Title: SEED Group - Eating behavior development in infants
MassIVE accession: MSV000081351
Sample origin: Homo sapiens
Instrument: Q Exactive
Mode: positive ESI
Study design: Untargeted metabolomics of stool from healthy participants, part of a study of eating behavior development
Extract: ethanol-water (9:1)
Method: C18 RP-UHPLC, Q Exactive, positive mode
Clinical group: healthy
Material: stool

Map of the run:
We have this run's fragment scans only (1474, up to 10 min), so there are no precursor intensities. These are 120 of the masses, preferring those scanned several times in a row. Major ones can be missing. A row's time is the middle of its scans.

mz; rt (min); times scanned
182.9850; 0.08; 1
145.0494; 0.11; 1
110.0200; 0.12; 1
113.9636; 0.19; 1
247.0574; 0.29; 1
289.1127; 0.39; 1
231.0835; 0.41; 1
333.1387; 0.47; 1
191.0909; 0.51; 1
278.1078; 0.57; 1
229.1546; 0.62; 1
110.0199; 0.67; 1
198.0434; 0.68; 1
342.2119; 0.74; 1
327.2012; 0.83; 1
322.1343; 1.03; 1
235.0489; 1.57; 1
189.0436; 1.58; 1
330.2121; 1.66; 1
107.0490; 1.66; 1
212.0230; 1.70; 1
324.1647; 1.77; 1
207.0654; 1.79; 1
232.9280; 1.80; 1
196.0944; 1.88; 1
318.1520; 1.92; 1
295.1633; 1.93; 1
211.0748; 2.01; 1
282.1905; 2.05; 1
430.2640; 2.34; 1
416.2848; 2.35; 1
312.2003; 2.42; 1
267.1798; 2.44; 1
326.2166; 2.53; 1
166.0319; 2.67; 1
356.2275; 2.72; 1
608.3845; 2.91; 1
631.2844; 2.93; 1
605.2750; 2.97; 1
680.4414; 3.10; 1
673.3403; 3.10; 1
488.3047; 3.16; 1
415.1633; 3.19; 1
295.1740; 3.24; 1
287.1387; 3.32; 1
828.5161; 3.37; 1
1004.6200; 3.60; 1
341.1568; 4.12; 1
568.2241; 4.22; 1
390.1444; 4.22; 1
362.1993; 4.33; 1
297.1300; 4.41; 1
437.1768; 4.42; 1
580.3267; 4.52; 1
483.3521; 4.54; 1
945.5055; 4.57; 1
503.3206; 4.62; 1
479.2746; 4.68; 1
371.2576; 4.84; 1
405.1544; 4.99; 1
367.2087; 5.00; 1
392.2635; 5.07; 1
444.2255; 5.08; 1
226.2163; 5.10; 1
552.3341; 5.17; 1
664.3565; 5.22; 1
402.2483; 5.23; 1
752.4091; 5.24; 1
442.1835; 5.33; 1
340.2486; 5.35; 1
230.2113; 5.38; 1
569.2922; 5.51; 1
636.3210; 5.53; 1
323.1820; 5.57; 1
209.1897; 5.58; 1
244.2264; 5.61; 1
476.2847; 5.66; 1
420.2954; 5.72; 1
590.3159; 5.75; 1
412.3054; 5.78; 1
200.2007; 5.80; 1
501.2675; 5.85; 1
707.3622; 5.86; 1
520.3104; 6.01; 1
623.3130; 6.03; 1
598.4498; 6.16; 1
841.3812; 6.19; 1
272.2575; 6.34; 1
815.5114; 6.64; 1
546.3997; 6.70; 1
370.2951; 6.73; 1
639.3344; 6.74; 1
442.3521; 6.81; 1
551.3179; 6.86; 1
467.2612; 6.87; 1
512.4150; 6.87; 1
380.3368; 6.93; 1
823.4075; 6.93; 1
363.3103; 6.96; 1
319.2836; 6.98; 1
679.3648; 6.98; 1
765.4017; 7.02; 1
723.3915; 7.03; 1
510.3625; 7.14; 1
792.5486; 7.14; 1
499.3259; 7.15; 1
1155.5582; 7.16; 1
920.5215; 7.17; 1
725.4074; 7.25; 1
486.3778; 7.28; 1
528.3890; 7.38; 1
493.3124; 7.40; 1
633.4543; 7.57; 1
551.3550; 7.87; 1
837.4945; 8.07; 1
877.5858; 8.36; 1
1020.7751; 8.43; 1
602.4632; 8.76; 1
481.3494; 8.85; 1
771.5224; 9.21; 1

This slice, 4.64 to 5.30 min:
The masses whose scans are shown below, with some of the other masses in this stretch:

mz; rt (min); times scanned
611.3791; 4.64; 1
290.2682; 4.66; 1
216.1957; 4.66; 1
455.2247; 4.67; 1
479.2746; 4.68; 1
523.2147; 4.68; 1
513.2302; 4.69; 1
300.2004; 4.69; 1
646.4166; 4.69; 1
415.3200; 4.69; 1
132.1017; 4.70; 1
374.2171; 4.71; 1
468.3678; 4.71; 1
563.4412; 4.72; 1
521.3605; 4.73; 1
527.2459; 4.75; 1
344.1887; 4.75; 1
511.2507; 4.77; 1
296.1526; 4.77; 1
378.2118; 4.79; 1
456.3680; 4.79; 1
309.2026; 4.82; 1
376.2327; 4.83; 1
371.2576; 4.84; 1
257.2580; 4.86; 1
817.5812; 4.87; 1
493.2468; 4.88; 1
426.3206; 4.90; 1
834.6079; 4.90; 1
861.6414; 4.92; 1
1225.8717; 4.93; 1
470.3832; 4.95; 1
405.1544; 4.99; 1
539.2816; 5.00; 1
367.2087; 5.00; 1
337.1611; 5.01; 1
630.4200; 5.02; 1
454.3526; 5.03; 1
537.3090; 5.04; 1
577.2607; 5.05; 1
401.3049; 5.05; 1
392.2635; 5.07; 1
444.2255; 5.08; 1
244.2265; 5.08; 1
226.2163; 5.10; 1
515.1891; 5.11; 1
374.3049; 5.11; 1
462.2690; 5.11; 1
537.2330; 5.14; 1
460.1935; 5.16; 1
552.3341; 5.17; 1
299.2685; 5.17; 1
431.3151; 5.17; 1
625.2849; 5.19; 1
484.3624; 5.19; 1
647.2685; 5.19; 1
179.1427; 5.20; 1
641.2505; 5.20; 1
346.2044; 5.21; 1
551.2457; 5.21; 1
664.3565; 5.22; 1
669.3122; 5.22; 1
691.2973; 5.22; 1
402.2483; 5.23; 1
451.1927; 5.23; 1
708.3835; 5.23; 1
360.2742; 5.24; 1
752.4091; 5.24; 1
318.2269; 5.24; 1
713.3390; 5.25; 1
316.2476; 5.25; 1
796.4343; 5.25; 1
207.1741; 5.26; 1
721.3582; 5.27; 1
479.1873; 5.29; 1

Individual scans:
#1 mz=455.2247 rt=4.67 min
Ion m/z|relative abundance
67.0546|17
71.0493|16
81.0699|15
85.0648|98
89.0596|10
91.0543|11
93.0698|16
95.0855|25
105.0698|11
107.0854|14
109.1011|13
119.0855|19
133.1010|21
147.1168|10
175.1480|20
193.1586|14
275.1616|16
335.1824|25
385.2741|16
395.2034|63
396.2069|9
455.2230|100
Likely formula C21H36O9 ([M+Na]+, ion C21H36NaO9+).
Peak assignments:
- m/z 455.2230 C21H36NaO9+ precursor
- m/z 395.2034 C19H32NaO7+
- m/z 335.1824 C17H28NaO5+
- m/z 275.1616 C15H24NaO3+
- m/z 193.1586 C13H21O+
- m/z 175.1480 C13H19+
- m/z 147.1168 C11H15+
- m/z 119.0855 C9H11+
- m/z 109.1011 C8H13+
- m/z 107.0854 C8H11+
- m/z 105.0698 C8H9+
- m/z 95.0855 C7H11+
- m/z 93.0698 C7H9+
- m/z 91.0543 C7H7+
- m/z 89.0596 C4H9O2+
- m/z 85.0648 C5H9O+
- m/z 81.0699 C6H9+
- m/z 71.0493 C4H7O+
- m/z 67.0546 C5H7+

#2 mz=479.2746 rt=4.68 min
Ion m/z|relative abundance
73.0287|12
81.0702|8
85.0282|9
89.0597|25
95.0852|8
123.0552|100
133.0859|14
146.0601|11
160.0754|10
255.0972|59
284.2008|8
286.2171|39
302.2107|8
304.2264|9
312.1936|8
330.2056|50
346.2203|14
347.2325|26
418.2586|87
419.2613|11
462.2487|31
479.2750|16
Ion formula probably C25H39N2O7+.
Peak assignments:
- m/z 479.2750 C25H39N2O7+ precursor
- m/z 462.2487 C25H36NO7+
- m/z 418.2586 C24H36NO5+
- m/z 347.2325 C20H31N2O3+
- m/z 330.2056 C20H28NO3+
- m/z 304.2264 C19H30NO2+
- m/z 302.2107 C19H28NO2+
- m/z 286.2171 C19H28NO+
- m/z 284.2008 C19H26NO+
- m/z 255.0972 C11H15N2O5+
- m/z 160.0754 C10H10NO+
- m/z 146.0601 C9H8NO+
- m/z 123.0552 C6H7N2O+
- m/z 95.0852 C7H11+
- m/z 85.0282 C4H5O2+
- m/z 81.0702 C6H9+
- m/z 73.0287 C3H5O2+

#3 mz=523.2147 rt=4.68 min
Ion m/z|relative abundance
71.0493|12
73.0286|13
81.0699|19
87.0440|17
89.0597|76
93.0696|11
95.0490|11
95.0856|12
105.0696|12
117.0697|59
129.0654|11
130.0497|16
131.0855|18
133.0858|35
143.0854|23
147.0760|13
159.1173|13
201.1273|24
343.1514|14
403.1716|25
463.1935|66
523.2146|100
Losses from the precursor: C2H4O2 to 463.1935, C6H12O6 to 343.1514. By mass alone: 159.1173 C12H15+, 147.0760 C5H11N2O3+, 143.0854 C11H11+, 131.0855 C10H11+, 130.0497 C5H8NO3+, 129.0654 C5H9N2O2+, 117.0697 C9H9+, 105.0696 C8H9+, 95.0856 C7H11+, 95.0490 C6H7O+, 93.0696 C7H9+, 89.0597 C4H9O2+, 87.0440 C4H7O2+, 81.0699 C6H9+, 73.0286 C3H5O2+, 71.0493 C4H7O+. Ranked ion formulas (unconfirmed): C21H35N2O13+, score 0.26. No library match.

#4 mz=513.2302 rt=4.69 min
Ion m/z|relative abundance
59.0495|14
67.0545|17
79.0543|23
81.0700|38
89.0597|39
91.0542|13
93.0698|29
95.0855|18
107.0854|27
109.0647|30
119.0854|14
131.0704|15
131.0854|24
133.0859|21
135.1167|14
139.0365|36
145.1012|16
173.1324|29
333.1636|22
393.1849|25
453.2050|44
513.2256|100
By mass alone: 173.1324 C13H17+, 145.1012 C11H13+, 135.1167 C10H15+, 131.0854 C10H11+, 131.0704 C6H11O3+, 119.0854 C9H11+, 109.0647 C7H9O+, 107.0854 C8H11+, 95.0855 C7H11+, 93.0698 C7H9+, 91.0542 C7H7+, 89.0597 C4H9O2+, 81.0700 C6H9+, 79.0543 C6H7+, 67.0545 C5H7+, 59.0495 C3H7O+. Formula: undetermined. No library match.

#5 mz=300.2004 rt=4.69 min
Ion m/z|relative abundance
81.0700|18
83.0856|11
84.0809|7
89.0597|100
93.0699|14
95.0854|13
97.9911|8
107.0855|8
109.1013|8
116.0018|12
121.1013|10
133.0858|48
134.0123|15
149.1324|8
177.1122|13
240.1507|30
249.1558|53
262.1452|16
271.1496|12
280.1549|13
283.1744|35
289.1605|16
[M+NH4]+ of C12H26O7, probably Hexaethylene glycol, OCCOCCOCCOCCOCCOCCO. This scan alone may not settle the call.
Peak assignments:
- m/z 283.1744 C12H27O7+
- m/z 149.1324 C11H17+
- m/z 109.1013 C8H13+
- m/z 107.0855 C8H11+
- m/z 95.0854 C7H11+
- m/z 93.0699 C7H9+
- m/z 89.0597 C4H9O2+ (piece *CCOCCO)
- m/z 83.0856 C6H11+
- m/z 81.0700 C6H9+
Possible structures for C12H26O7 [M+NH4]+ (probability):
- Hexaethylene glycol, OCCOCCOCCOCCOCCOCCO 0.70
- other 0.30

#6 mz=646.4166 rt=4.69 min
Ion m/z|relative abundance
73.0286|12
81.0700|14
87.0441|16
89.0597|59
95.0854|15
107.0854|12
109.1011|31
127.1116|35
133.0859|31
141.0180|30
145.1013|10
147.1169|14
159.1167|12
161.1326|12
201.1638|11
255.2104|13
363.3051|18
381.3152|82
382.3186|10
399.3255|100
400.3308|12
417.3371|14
Likely formula C33H56O11 ([M+NH4]+, ion C33H60NO11+).
Peak assignments:
- m/z 417.3371 C27H45O3+
- m/z 255.2104 C19H27+
- m/z 201.1638 C15H21+
- m/z 161.1326 C12H17+
- m/z 159.1167 C12H15+
- m/z 147.1169 C11H15+
- m/z 145.1013 C11H13+
- m/z 141.0180 C6H5O4+
- m/z 127.1116 C8H15O+
- m/z 109.1011 C8H13+
- m/z 107.0854 C8H11+
- m/z 95.0854 C7H11+
- m/z 89.0597 C4H9O2+
- m/z 87.0441 C4H7O2+
- m/z 81.0700 C6H9+
- m/z 73.0286 C3H5O2+

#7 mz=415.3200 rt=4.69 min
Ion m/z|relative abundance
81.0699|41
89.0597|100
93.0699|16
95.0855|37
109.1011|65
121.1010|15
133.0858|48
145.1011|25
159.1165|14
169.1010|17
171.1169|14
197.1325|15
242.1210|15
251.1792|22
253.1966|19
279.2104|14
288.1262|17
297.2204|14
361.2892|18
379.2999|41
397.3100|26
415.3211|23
Likely formula C27H42O3 ([M+H]+, ion C27H43O3+).
Peak assignments:
- m/z 415.3211 C27H43O3+ precursor
- m/z 397.3100 C27H41O2+
- m/z 379.2999 C27H39O+
- m/z 361.2892 C27H37+
- m/z 297.2204 C21H29O+
- m/z 197.1325 C15H17+
- m/z 171.1169 C13H15+
- m/z 169.1010 C13H13+
- m/z 159.1165 C12H15+
- m/z 145.1011 C11H13+
- m/z 109.1011 C8H13+
- m/z 95.0855 C7H11+
- m/z 93.0699 C7H9+
- m/z 81.0699 C6H9+

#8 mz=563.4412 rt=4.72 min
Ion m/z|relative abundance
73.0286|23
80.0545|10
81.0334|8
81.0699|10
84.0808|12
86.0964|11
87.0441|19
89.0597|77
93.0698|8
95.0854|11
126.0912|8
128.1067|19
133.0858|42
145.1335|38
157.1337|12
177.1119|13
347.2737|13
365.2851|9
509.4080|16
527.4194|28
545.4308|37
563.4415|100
Likely formula C33H58N2O5 ([M+H]+, ion C33H59N2O5+).
Peak assignments:
- m/z 563.4415 C33H59N2O5+ precursor
- m/z 545.4308 C33H57N2O4+
- m/z 527.4194 C33H55N2O3+
- m/z 157.1337 C8H17N2O+
- m/z 145.1335 C7H17N2O+
- m/z 128.1067 C7H14NO+
- m/z 126.0912 C7H12NO+
- m/z 95.0854 C7H11+
- m/z 93.0698 C7H9+
- m/z 87.0441 C4H7O2+
- m/z 86.0964 C5H12N+
- m/z 84.0808 C5H10N+
- m/z 81.0699 C6H9+
- m/z 81.0334 C5H5O+
- m/z 73.0286 C3H5O2+

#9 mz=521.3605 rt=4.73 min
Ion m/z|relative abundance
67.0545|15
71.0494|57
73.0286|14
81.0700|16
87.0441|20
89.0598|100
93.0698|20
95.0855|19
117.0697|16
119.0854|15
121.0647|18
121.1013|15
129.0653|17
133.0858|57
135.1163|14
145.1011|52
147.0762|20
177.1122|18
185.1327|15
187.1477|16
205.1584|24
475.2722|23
Ranked ion formulas (unconfirmed): C26H53N2O6S+, score 0.56. If right, neutral C26H49NO6S, [M+NH4]+. If C26H53N2O6S+: assigned product ions: 205.1584 C14H21O+, 187.1477 C14H19+, 185.1327 C14H17+, 147.0762 C5H11N2O3+, 145.1011 C11H13+, 135.1163 C10H15+, 129.0653 C5H9N2O2+, 121.0647 C8H9O+, 119.0854 C9H11+, 117.0697 C9H9+, 95.0855 C7H11+, 93.0698 C7H9+, 87.0441 C4H7O2+, 81.0700 C6H9+, 73.0286 C3H5O2+, 71.0494 C4H7O+, 67.0545 C5H7+. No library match.

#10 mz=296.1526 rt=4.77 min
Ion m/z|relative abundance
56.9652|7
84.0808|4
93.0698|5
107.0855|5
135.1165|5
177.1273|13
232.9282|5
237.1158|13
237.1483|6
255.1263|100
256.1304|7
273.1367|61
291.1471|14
By mass alone: 135.1165 C10H15+, 93.0698 C7H9+. Formula: undetermined. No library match.

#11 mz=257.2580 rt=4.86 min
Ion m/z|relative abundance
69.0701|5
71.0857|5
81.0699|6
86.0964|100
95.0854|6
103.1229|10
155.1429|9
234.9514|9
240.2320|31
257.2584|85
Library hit: CCCCCCCCCC(=O)NCCCCCN; C15H32N2O; [M+H]+.
Peak assignments:
- m/z 257.2584 C15H33N2O+ precursor
- m/z 240.2320 C15H30NO+
- m/z 155.1429 C10H19O+ (piece *C(=O)CCCCCCCCC)
- m/z 103.1229 C5H15N2+ (piece *NCCCCCN)
- m/z 95.0854 C7H11+
- m/z 86.0964 C5H12N+ (piece *CCCCCN)
- m/z 81.0699 C6H9+
- m/z 71.0857 C5H11+ (piece *CCCCC)
- m/z 69.0701 C5H9+

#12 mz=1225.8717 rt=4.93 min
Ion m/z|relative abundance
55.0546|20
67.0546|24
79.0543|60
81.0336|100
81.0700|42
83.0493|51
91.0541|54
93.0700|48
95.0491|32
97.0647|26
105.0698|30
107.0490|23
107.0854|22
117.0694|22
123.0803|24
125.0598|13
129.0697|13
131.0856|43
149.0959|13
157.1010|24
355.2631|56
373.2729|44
By mass alone: 157.1010 C12H13+, 149.0959 C10H13O+, 131.0856 C10H11+, 129.0697 C10H9+, 125.0598 C7H9O2+, 123.0803 C8H11O+, 117.0694 C9H9+, 107.0854 C8H11+, 107.0490 C7H7O+, 105.0698 C8H9+, 97.0647 C6H9O+, 95.0491 C6H7O+, 93.0700 C7H9+, 91.0541 C7H7+, 83.0493 C5H7O+, 81.0700 C6H9+, 81.0336 C5H5O+, 79.0543 C6H7+, 67.0546 C5H7+, 55.0546 C4H7+. Formula: undetermined. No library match.

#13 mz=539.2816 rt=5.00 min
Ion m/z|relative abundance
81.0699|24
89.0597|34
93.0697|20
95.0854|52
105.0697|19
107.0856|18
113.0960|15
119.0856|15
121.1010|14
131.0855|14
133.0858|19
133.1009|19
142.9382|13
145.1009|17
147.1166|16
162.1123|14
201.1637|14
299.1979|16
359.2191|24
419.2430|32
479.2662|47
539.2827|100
Likely formula C26H44O10 ([M+Na]+, ion C26H44NaO10+).
Peak assignments:
- m/z 539.2827 C26H44NaO10+ precursor
- m/z 419.2430 C24H35O6+
- m/z 359.2191 C20H32NaO4+
- m/z 299.1979 C18H28NaO2+
- m/z 201.1637 C15H21+
- m/z 147.1166 C11H15+
- m/z 145.1009 C11H13+
- m/z 131.0855 C10H11+
- m/z 119.0856 C9H11+
- m/z 113.0960 C7H13O+
- m/z 107.0856 C8H11+
- m/z 105.0697 C8H9+
- m/z 95.0854 C7H11+
- m/z 93.0697 C7H9+
- m/z 89.0597 C4H9O2+
- m/z 81.0699 C6H9+

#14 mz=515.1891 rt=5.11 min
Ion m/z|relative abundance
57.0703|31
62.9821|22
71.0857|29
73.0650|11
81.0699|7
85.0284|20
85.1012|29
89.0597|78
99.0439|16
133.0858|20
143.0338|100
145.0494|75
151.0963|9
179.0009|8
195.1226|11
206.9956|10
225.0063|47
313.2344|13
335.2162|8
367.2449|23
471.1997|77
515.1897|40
Losses from the precursor: CO2 to 471.1997. By mass alone: 99.0439 C5H7O2+, 89.0597 C4H9O2+, 85.1012 C6H13+, 85.0284 C4H5O2+, 81.0699 C6H9+, 73.0650 C4H9O+, 71.0857 C5H11+, 57.0703 C4H9+. Formula: undetermined. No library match.

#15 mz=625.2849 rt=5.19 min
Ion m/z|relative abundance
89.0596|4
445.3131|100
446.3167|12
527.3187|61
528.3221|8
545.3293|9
Likely formula C26H50O13S ([M+Na]+, ion C26H50NaO13S+). This ion alone may not settle the call.
Peak assignments:
- m/z 545.3293 C26H50NaO10+
- m/z 527.3187 C26H48NaO9+
- m/z 445.3131 C22H46NaO7+
- m/z 89.0596 C4H9O2+

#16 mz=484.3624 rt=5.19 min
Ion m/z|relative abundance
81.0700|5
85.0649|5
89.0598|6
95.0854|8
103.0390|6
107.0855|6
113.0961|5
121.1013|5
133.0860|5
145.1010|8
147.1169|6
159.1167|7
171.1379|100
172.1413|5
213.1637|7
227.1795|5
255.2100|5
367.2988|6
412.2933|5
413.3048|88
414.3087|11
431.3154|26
Likely formula C27H46O6 ([M+NH4]+, ion C27H50NO6+). Likely class: Steroids and steroid derivatives.
Peak assignments:
- m/z 431.3154 C27H43O4+
- m/z 413.3048 C27H41O3+
- m/z 367.2988 C26H39O+
- m/z 255.2100 C19H27+
- m/z 227.1795 C17H23+
- m/z 213.1637 C16H21+
- m/z 171.1379 C10H19O2+
- m/z 159.1167 C12H15+
- m/z 147.1169 C11H15+
- m/z 145.1010 C11H13+
- m/z 113.0961 C7H13O+
- m/z 107.0855 C8H11+
- m/z 103.0390 C4H7O3+
- m/z 95.0854 C7H11+
- m/z 85.0649 C5H9O+
- m/z 81.0700 C6H9+
Possible structures for C27H46O6 [M+NH4]+ (probability):
- CC(CCC(O)C(C)C(=O)O)C1CCC2C3C(O)CC4CC(O)CCC4(C)C3CC(O)C12C 0.12
- CC(CCCC(C)(O)C(=O)O)C1CCC2C3C(O)CC4CC(O)CCC4(C)C3CC(O)C12C 0.06
- CC(CCC(O)C(C)C1C(O)CC2C3C(O)CC4CC(O)CCC4(C)C3CCC21C)C(=O)O 0.03
- other 0.79

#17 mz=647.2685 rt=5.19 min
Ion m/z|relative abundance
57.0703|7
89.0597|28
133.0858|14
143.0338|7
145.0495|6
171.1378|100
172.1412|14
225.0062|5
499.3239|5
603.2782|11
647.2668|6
Comes out with scan 15, and together they fit one molecule, C26H50O13S, as [M+Na]+ there and [M+2Na-H]+ here. Going by this scan only: Losses from the precursor: CO2 to 603.2782. By mass alone: 171.1378 C10H19O2+, 145.0495 C6H9O4+, 89.0597 C4H9O2+, 57.0703 C4H9+. Ranked ion formulas (unconfirmed): C28H48NaO13S+, score 0.16. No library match.

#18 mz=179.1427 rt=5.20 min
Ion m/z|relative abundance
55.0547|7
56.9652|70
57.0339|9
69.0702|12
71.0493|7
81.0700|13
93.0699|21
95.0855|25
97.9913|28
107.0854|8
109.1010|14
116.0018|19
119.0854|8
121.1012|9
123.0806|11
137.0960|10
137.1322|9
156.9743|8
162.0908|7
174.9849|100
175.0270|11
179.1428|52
Ion formula C12H19O+; adduct and structure open. Some main peaks are unassigned, so the spectrum may be mixed.

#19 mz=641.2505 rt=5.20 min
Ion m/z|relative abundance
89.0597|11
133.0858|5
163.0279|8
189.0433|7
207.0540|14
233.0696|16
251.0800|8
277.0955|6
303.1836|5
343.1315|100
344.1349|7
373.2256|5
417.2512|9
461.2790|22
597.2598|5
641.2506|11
By mass alone: 89.0597 C4H9O2+. Formula: undetermined. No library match.

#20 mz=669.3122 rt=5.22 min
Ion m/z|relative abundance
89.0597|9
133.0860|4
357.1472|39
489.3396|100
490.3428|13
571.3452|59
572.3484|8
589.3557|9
Ion formula probably C28H54NaO14S+.
Peak assignments:
- m/z 589.3557 C28H54NaO11+
- m/z 571.3452 C28H52NaO10+
- m/z 489.3396 C24H50NaO8+
- m/z 89.0597 C4H9O2+

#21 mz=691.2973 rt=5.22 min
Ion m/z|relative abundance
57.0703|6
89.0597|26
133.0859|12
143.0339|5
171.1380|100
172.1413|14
By mass alone: 171.1380 C10H19O2+, 89.0597 C4H9O2+, 57.0703 C4H9+. Ranked ion formulas (unconfirmed): C35H47O14+, score 0.15. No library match.

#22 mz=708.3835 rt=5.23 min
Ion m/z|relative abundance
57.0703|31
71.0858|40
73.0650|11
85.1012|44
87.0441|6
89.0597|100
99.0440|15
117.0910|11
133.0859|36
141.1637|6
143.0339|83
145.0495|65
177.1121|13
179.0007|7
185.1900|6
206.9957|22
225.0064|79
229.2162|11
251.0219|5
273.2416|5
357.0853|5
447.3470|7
By mass alone: 145.0495 C6H9O4+, 143.0339 C6H7O4+, 141.1637 C10H21+, 117.0910 C6H13O2+, 99.0440 C5H7O2+, 89.0597 C4H9O2+, 87.0441 C4H7O2+, 85.1012 C6H13+, 73.0650 C4H9O+, 71.0858 C5H11+, 57.0703 C4H9+. Formula: undetermined. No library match.

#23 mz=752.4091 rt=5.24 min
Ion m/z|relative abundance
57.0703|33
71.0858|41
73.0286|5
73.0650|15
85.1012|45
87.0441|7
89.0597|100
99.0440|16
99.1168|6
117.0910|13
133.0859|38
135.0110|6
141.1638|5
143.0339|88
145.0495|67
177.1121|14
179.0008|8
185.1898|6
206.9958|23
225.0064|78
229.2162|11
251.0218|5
By mass alone: 143.0339 C6H7O4+, 141.1638 C10H21+, 117.0910 C6H13O2+, 99.1168 C7H15+, 99.0440 C5H7O2+, 89.0597 C4H9O2+, 87.0441 C4H7O2+, 85.1012 C6H13+, 73.0650 C4H9O+, 73.0286 C3H5O2+, 71.0858 C5H11+, 57.0703 C4H9+. Formula: undetermined. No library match.

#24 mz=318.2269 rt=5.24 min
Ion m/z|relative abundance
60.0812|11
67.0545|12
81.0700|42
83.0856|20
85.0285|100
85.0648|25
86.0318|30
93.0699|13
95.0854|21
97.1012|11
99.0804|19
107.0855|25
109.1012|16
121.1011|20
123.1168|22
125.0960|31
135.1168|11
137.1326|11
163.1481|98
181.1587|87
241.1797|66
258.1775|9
CAR 9:0;O, C16H31NO5, [M+H]+; acylcarnitine by its class-specific fragments.
Peak assignments:
- m/z 241.1797 C14H25O3+
- m/z 181.1587 C12H21O+
- m/z 163.1481 C12H19+
- m/z 137.1326 C10H17+
- m/z 135.1168 C10H15+
- m/z 125.0960 C8H13O+
- m/z 123.1168 C9H15+
- m/z 109.1012 C8H13+
- m/z 107.0855 C8H11+
- m/z 99.0804 C6H11O+
- m/z 97.1012 C7H13+
- m/z 95.0854 C7H11+
- m/z 93.0699 C7H9+
- m/z 85.0648 C5H9O+
- m/z 85.0285 C4H5O2+
- m/z 83.0856 C6H11+
- m/z 81.0700 C6H9+
- m/z 67.0545 C5H7+
- m/z 60.0812 C3H10N+

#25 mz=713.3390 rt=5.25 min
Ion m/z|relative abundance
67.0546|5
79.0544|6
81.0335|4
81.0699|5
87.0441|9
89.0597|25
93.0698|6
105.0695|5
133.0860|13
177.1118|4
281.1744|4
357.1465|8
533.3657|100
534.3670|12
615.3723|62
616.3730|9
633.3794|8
By mass alone: 93.0698 C7H9+, 89.0597 C4H9O2+, 87.0441 C4H7O2+, 79.0544 C6H7+. Formula: undetermined. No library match.

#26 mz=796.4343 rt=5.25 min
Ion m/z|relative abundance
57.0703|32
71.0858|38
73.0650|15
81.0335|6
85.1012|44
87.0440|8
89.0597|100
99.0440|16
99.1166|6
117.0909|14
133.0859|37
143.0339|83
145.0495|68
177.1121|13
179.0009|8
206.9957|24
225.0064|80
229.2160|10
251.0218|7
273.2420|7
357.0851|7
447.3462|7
By mass alone: 143.0339 C6H7O4+, 117.0909 C6H13O2+, 99.1166 C7H15+, 99.0440 C5H7O2+, 89.0597 C4H9O2+, 87.0440 C4H7O2+, 85.1012 C6H13+, 81.0335 C5H5O+, 73.0650 C4H9O+, 71.0858 C5H11+, 57.0703 C4H9+. Formula: undetermined. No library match.

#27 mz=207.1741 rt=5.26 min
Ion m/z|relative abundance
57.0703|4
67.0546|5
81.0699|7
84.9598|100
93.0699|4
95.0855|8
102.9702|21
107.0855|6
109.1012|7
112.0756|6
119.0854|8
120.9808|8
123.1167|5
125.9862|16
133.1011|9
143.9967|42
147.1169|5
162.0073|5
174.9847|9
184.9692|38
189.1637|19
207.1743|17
Ion formula C14H23O+; adduct and structure open. Possibly formed in the source. Some main peaks are unassigned, so the spectrum may be mixed.

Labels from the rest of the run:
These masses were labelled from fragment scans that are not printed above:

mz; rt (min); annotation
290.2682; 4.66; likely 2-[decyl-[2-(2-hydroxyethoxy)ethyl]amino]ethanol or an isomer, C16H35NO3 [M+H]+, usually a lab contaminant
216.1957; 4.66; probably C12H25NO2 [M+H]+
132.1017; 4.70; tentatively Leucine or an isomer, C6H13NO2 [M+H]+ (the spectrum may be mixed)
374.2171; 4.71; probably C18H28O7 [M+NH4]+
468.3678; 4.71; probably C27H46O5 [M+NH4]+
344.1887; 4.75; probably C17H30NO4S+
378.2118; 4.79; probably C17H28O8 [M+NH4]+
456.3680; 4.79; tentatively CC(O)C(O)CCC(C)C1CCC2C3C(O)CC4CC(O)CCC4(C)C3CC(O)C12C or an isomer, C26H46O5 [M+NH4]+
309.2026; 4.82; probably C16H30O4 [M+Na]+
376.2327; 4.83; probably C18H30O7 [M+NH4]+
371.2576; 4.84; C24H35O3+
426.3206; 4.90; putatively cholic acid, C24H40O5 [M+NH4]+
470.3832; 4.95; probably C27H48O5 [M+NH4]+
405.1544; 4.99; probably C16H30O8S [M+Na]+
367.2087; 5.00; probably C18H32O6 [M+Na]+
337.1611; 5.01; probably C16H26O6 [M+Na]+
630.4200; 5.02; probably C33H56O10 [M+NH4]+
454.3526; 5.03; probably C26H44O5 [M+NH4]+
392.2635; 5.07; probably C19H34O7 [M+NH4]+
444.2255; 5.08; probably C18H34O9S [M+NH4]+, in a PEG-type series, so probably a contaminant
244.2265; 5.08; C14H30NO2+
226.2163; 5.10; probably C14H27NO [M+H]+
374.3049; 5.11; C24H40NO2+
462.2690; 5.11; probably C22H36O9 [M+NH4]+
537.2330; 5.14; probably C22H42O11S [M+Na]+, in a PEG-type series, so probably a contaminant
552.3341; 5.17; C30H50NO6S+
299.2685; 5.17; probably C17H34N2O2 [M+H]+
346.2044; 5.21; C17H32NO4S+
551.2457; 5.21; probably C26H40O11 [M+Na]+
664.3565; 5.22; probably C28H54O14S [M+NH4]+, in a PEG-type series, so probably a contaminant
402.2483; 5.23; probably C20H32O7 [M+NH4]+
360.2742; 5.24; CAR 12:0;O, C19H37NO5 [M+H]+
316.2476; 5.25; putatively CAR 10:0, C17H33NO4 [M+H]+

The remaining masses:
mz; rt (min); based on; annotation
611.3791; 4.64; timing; probably [M+H-H2O]+ of the molecule that gives 646.4166 (C33H56O11)
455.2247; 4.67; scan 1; probably C21H36O9 [M+Na]+
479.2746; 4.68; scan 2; tentatively C25H39N2O7+
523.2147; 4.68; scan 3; unassigned
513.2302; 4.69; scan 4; unassigned
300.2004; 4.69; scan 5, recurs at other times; likely Hexaethylene glycol, C12H26O7 [M+NH4]+, usually a lab contaminant (perhaps background, or a peak's tail)
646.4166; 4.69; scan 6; probably C33H56O11 [M+NH4]+
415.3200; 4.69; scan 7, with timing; probably [M+H-2H2O]+ of the molecule that gives 468.3678 (C27H46O5)
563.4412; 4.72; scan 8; probably C33H58N2O5 [M+H]+
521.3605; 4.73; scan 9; unassigned
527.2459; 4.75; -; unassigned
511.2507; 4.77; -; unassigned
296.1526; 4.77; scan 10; unassigned
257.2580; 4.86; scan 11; putatively CCCCCCCCCC(=O)NCCCCCN, C15H32N2O [M+H]+
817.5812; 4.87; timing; probably [2M+H]+ of the molecule that gives 426.3206 (putatively cholic acid)
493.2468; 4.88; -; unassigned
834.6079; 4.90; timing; probably [2M+NH4]+ of the molecule that gives 426.3206 (putatively cholic acid)
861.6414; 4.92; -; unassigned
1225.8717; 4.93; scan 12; unassigned
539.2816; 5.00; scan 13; probably C26H44O10 [M+Na]+
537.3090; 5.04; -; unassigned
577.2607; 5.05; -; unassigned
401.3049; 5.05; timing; probably [M+H-2H2O]+ of the molecule that gives 454.3526 (C26H44O5)
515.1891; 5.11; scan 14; unassigned
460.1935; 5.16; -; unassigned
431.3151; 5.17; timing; probably [M+H-2H2O]+ of the molecule that gives 484.3624 (C27H46O6)
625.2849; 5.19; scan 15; probably C26H50O13S [M+Na]+, in a PEG-type series, so probably a contaminant
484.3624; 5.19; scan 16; probably C27H46O6 [M+NH4]+
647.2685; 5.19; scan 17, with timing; probably [M+2Na-H]+ of the molecule that gives 625.2849 (C26H50O13S), in a PEG-type series, so probably a contaminant
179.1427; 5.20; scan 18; probably C12H19O+ (the spectrum may be mixed)
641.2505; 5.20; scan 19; unassigned
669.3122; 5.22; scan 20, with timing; probably [M+Na]+ of the molecule that gives 664.3565 (C28H54O14S), in a PEG-type series, so probably a contaminant
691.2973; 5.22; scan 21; unassigned
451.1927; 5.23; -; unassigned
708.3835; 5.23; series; likely a PEG-type polymer or detergent, in a series with steps of C2H4O
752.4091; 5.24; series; likely a PEG-type polymer or detergent, in a series with steps of C2H4O
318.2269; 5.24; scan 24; CAR 9:0;O, C16H31NO5 [M+H]+
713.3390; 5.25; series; likely a PEG-type polymer or detergent, in a series with steps of C2H4O
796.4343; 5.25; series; likely a PEG-type polymer or detergent, in a series with steps of C2H4O
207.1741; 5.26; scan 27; probably C14H23O+ (the spectrum may be mixed)
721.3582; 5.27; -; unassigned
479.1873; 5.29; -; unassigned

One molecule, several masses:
- At 4.69 min, 2 masses probably come from one molecule, C33H56O11: 646.4166 [M+NH4]+ and 611.3791 [M+H-H2O]+.
- At 4.71 min, 2 masses probably come from one molecule, C27H46O5: 468.3678 [M+NH4]+ and 415.3200 [M+H-2H2O]+.
- At 4.90 min, 3 masses probably come from one molecule, putatively cholic acid (C24H40O5): 426.3206 [M+NH4]+, 817.5812 [2M+H]+ and 834.6079 [2M+NH4]+.
- At 5.03 min, 2 masses probably come from one molecule, C26H44O5: 454.3526 [M+NH4]+ and 401.3049 [M+H-2H2O]+.
- At 5.19 min, 2 masses probably come from one molecule, C26H50O13S, in a PEG-type series, so probably a contaminant: 625.2849 [M+Na]+ and 647.2685 [M+2Na-H]+.
- At 5.19 min, 2 masses probably come from one molecule, C27H46O6: 484.3624 [M+NH4]+ and 431.3151 [M+H-2H2O]+.
- At 5.22 min, 2 masses probably come from one molecule, C28H54O14S, in a PEG-type series, so probably a contaminant: 664.3565 [M+NH4]+ and 669.3122 [M+Na]+.